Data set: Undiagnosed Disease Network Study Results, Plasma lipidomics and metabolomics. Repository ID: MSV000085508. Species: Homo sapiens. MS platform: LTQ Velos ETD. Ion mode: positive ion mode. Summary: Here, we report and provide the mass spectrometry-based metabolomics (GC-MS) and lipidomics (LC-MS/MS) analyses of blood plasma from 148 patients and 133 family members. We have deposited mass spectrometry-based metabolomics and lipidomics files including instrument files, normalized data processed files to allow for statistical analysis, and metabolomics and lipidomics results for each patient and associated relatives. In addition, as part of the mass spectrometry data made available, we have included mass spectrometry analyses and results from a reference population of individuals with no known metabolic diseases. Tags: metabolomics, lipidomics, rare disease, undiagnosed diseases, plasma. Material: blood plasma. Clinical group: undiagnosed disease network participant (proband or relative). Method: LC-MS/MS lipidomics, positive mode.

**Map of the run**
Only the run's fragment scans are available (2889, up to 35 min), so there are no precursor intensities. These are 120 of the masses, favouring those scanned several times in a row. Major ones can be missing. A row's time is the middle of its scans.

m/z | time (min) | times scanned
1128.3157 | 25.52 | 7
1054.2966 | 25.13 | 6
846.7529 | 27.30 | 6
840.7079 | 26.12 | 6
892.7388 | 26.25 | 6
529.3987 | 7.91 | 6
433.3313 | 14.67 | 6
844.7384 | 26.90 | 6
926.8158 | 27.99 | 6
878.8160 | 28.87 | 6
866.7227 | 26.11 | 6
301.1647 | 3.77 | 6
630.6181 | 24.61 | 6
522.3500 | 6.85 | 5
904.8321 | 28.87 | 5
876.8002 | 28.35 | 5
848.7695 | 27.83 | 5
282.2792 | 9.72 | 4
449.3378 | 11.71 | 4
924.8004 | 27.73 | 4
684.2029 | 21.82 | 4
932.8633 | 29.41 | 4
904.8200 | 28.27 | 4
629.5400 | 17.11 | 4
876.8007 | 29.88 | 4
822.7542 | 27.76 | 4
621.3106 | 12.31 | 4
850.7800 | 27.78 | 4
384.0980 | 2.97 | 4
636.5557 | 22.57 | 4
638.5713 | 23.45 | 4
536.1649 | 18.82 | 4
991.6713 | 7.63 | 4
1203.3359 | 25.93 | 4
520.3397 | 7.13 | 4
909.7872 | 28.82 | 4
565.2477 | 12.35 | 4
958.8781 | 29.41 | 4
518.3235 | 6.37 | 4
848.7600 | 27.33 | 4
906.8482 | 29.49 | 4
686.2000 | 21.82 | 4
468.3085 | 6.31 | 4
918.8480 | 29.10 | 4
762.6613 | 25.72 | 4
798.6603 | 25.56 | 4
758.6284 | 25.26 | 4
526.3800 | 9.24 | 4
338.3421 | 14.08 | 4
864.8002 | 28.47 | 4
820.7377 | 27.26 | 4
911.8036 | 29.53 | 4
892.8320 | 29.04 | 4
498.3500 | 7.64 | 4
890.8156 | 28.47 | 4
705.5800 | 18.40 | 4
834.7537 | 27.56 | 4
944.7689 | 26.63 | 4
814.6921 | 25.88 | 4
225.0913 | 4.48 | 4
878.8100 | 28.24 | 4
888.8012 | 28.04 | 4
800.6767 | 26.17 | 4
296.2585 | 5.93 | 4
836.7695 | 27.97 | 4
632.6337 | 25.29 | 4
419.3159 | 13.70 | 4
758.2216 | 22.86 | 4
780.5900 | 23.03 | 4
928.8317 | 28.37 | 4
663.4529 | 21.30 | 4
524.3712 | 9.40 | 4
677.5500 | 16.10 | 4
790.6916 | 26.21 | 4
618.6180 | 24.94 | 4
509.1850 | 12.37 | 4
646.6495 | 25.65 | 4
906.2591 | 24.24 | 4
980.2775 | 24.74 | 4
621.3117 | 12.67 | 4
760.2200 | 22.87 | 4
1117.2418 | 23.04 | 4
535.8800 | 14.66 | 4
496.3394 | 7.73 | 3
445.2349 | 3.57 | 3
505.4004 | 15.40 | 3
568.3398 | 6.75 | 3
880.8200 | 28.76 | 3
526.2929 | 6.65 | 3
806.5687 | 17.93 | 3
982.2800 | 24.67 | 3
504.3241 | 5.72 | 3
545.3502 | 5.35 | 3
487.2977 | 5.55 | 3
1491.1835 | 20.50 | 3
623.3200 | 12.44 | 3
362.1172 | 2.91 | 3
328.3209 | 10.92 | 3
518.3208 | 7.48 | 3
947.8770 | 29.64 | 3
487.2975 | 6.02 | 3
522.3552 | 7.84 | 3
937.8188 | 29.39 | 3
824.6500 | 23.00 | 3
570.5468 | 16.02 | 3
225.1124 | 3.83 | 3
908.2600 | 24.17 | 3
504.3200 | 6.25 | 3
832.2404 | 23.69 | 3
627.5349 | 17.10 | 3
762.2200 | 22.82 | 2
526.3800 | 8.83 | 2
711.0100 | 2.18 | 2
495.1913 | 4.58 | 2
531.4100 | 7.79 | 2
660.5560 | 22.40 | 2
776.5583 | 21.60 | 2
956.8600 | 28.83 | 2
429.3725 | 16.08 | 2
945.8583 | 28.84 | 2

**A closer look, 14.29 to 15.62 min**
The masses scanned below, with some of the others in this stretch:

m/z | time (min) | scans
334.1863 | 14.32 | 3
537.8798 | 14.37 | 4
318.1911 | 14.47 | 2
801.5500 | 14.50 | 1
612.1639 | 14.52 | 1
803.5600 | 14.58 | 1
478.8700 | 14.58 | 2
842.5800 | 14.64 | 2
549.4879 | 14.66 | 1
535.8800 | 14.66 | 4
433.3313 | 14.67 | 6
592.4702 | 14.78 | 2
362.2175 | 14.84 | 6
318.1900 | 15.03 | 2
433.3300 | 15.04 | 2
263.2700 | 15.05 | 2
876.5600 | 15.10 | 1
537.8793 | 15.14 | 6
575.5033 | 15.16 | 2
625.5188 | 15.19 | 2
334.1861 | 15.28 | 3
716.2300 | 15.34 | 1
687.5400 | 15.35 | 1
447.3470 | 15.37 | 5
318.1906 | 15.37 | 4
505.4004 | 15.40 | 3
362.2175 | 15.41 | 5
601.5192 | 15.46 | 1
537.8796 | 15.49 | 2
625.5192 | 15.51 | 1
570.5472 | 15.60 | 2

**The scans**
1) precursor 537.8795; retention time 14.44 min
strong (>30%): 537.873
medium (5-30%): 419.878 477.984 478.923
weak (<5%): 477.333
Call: Reads as inorganic or metal-containing ion. Confidence 0.80.

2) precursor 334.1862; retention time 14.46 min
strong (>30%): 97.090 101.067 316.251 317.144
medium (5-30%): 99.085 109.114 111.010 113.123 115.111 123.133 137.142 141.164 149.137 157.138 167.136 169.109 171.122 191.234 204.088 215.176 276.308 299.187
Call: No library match. No formula scored well. Small ions: 169.109 C7H13N4O+, 141.164 C10H21+.

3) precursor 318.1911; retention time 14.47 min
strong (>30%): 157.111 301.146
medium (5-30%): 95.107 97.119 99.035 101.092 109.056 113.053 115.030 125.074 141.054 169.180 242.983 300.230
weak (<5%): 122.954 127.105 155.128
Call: Composition C15H28NO6+; not identified further. A better scan would help confirm this. Some main peaks are unassigned, so the spectrum may be mixed.

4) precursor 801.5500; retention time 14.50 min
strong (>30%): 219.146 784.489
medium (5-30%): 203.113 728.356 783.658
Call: [M+NH4]+ of C48H69N3O6; a weak lead is Irganox 3114, CC(C)(C)c1cc(Cn2c(=O)n(Cc3cc(C(C)(C)C)c(O)c(C(C)(C)C)c3)c(=O)n(Cc3cc(C(C)(C)C)c(O)c(C(C)(C)C)c3)c2=O)cc(C(C)(C)C)c1O or something close to it. A better scan would help confirm this. Confidence 0.67.
Candidates for C48H69N3O6 [M+NH4]+, with the chance of each: Irganox 3114, CC(C)(C)c1cc(Cn2c(=O)n(Cc3cc(C(C)(C)C)c(O)c(C(C)(C)C)c3)c(=O)n(Cc3cc(C(C)(C)C)c(O)c(C(C)(C)C)c3)c2=O)cc(C(C)(C)C)c1O (0.28); none of these (0.72)

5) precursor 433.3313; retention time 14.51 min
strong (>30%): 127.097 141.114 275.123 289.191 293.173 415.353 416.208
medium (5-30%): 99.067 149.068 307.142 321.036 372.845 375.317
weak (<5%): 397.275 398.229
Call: Ion formula probably C27H45O4+. A better scan would help confirm this. Some main peaks are unassigned, so the spectrum may be mixed.

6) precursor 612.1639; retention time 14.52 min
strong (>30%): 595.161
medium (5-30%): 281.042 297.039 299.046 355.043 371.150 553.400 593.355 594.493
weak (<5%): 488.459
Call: Reads as siloxane background ion. A better scan would help confirm this. Confidence 0.93.

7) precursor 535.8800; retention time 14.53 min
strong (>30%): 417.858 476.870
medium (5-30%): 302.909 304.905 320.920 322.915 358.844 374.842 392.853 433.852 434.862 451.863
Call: Reads as inorganic or metal-containing ion. Confidence 0.80.

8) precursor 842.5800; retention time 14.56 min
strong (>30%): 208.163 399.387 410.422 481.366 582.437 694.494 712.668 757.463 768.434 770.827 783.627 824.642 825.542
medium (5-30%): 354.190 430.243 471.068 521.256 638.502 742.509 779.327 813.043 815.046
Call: Ion formula probably C50H76N5O6+. This ion alone may not settle the call.

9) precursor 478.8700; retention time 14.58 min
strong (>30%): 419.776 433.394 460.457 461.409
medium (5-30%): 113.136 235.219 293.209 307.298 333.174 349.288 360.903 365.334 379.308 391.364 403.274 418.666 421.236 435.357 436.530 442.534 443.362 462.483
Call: Reads as inorganic or metal-containing ion. A better scan would help confirm this. Confidence 0.78.

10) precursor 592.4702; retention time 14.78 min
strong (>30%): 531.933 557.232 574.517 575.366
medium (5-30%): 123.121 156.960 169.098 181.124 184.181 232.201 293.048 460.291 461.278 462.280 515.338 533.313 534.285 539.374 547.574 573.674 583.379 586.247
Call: Composition C32H67NO6P+; not identified further. A better scan would help confirm this.

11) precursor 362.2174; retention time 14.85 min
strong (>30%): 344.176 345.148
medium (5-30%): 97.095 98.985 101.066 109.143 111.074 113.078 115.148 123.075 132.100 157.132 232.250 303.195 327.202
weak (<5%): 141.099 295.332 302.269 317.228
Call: Composition C17H32NO7+; not identified further. A better scan would help confirm this.

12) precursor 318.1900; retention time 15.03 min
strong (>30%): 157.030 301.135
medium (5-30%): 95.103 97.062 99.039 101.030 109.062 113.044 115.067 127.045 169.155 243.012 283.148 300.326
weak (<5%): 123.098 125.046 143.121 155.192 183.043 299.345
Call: Composition C15H28NO6+; not identified further. A better scan would help confirm this. Some main peaks are unassigned, so the spectrum may be mixed.

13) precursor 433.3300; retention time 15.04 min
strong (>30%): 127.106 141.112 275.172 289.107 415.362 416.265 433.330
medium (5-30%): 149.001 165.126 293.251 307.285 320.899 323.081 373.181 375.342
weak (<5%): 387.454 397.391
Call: Ion formula probably C27H45O4+. A better scan would help confirm this. Some main peaks are unassigned, so the spectrum may be mixed.

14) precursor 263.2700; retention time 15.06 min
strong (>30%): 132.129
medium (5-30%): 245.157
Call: Ion formula probably C14H35N2O2+. A better scan would help confirm this. Some main peaks are unassigned, so the spectrum may be mixed.

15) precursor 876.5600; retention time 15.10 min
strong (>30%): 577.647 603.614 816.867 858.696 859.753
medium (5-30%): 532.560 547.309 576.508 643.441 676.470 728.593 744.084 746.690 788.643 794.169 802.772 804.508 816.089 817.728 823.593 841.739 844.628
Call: Ion formula probably C45H83NO13P+. A better scan would help confirm this.

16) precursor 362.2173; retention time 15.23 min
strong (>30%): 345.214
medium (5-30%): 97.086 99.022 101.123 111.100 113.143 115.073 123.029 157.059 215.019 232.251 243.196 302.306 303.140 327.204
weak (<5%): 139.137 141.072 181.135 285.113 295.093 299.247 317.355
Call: Composition C17H32NO7+; not identified further. A better scan would help confirm this. Confidence 0.95.
Peak formulas, by exact mass: 123.029: C3H7O5+; 243.196: C14H27O3+

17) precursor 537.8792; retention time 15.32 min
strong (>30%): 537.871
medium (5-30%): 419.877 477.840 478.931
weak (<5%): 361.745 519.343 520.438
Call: Reads as inorganic or metal-containing ion. Confidence 0.65.

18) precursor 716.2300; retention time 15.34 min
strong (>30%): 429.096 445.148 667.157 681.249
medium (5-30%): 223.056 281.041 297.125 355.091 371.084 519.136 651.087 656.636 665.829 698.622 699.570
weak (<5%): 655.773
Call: Reads as siloxane background ion. A better scan would help confirm this. Confidence 0.93.

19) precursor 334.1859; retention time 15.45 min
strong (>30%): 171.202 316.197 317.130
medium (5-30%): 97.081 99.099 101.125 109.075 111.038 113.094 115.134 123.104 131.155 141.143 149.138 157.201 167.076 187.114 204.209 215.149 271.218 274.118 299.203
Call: Ion formula probably C15H28NO7+. A better scan would help confirm this.

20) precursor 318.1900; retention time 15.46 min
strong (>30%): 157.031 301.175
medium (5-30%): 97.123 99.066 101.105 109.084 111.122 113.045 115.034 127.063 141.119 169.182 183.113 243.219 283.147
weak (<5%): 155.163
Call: Composition C15H28NO6+; not identified further. A better scan would help confirm this. Some main peaks are unassigned, so the spectrum may be mixed.

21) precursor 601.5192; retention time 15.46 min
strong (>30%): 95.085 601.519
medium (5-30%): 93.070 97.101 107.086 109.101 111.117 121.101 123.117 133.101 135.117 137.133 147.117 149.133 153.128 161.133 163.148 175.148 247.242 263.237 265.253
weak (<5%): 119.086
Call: Ion C39H69O4+, likely [M+H-H2O]+ of C39H70O5; structure open. Confidence 0.84.
Peak formulas, by exact mass: 93.070: C7H9+; 95.085: C7H11+; 97.101: C7H13+; 107.086: C8H11+; 109.101: C8H13+; 111.117: C8H15+; 119.086: C9H11+; 121.101: C9H13+; 123.117: C9H15+; 133.101: C10H13+; 135.117: C10H15+; 137.133: C10H17+; 147.117: C11H15+; 149.133: C11H17+; 153.128: C10H17O+; 161.133: C12H17+; 163.148: C12H19+; 175.148: C13H19+; 247.242: C18H31+; 263.237: C18H31O+; 265.253: C18H33O+; 601.519: C39H69O4+ precursor

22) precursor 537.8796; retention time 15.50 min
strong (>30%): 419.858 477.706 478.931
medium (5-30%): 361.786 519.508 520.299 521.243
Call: Reads as inorganic or metal-containing ion. A better scan would help confirm this. Confidence 0.78.

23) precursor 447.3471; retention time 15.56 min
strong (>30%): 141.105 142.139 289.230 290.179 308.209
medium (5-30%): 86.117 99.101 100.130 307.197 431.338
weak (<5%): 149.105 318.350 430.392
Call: Ion formula probably C28H47O4+. A better scan would help confirm this. Some main peaks are unassigned, so the spectrum may be mixed.

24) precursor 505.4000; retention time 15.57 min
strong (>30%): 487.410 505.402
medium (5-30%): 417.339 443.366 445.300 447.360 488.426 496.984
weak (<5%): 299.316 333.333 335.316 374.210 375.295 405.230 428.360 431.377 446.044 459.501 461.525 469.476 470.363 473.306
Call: Ion formula probably C30H53N2O4+. A better scan would help confirm this.

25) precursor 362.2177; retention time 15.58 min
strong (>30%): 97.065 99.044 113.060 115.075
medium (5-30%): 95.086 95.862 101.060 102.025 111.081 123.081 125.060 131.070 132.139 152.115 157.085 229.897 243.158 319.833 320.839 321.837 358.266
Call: Ion C17H32NO7+, likely [M+NH4]+ of C17H28O7; structure open. Confidence 0.78.
Peak formulas, by exact mass: 95.086: C7H11+; 97.065: C6H9O+; 99.044: C5H7O2+; 101.060: C5H9O2+; 111.081: C7H11O+; 113.060: C6H9O2+; 115.075: C6H11O2+; 123.081: C8H11O+; 125.060: C7H9O2+; 131.070: C6H11O3+; 157.085: C8H13O3+; 243.158: C13H23O4+

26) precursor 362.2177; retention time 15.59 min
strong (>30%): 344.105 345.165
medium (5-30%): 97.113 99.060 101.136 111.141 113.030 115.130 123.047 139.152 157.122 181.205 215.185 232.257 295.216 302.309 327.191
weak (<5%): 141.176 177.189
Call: Composition C17H32NO7+; not identified further. A better scan would help confirm this.

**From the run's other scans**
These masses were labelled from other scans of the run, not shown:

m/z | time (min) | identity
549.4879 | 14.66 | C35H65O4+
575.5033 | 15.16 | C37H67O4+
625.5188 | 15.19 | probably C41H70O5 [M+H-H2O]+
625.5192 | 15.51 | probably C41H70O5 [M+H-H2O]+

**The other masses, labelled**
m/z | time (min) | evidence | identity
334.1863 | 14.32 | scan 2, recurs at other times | unlabelled (perhaps background, or a peak's tail)
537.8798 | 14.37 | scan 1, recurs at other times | probably an inorganic or metal-containing ion (perhaps background, or a peak's tail)
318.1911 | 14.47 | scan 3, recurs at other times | probably C15H28NO6+ (the spectrum may be mixed) (perhaps background, or a peak's tail)
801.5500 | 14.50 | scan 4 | tentatively Irganox 3114 or an isomer, C48H69N3O6 [M+NH4]+, usually a lab contaminant
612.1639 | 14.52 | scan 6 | probably a siloxane background ion
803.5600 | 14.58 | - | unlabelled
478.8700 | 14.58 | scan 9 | probably an inorganic or metal-containing ion
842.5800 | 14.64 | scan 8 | tentatively C50H76N5O6+
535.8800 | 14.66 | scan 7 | probably an inorganic or metal-containing ion
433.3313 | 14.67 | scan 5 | tentatively C27H45O4+ (the spectrum may be mixed)
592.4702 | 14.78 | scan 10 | probably C32H67NO6P+
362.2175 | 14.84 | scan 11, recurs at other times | probably C17H32NO7+ (perhaps background, or a peak's tail)
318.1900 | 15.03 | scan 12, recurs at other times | probably C15H28NO6+ (the spectrum may be mixed) (perhaps background, or a peak's tail)
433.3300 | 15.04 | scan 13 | tentatively C27H45O4+ (the spectrum may be mixed)
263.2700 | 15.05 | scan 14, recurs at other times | tentatively C14H35N2O2+ (the spectrum may be mixed) (perhaps background, or a peak's tail)
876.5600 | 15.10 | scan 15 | tentatively C45H83NO13P+
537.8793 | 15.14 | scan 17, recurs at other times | probably an inorganic or metal-containing ion (perhaps background, or a peak's tail)
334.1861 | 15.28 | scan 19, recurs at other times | tentatively C15H28NO7+ (perhaps background, or a peak's tail)
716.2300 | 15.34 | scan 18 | probably a siloxane background ion
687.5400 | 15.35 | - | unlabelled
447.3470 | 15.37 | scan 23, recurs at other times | tentatively C28H47O4+ (the spectrum may be mixed) (perhaps background, or a peak's tail)
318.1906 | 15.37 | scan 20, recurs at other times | probably C15H28NO6+ (the spectrum may be mixed) (perhaps background, or a peak's tail)
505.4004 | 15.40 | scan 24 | tentatively C30H53N2O4+
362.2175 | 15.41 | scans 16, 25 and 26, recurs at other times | probably C17H28O7 [M+NH4]+ (perhaps background, or a peak's tail)
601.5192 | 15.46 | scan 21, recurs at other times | probably C39H70O5 [M+H-H2O]+ (perhaps background, or a peak's tail)
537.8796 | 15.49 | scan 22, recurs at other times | probably an inorganic or metal-containing ion (perhaps background, or a peak's tail)
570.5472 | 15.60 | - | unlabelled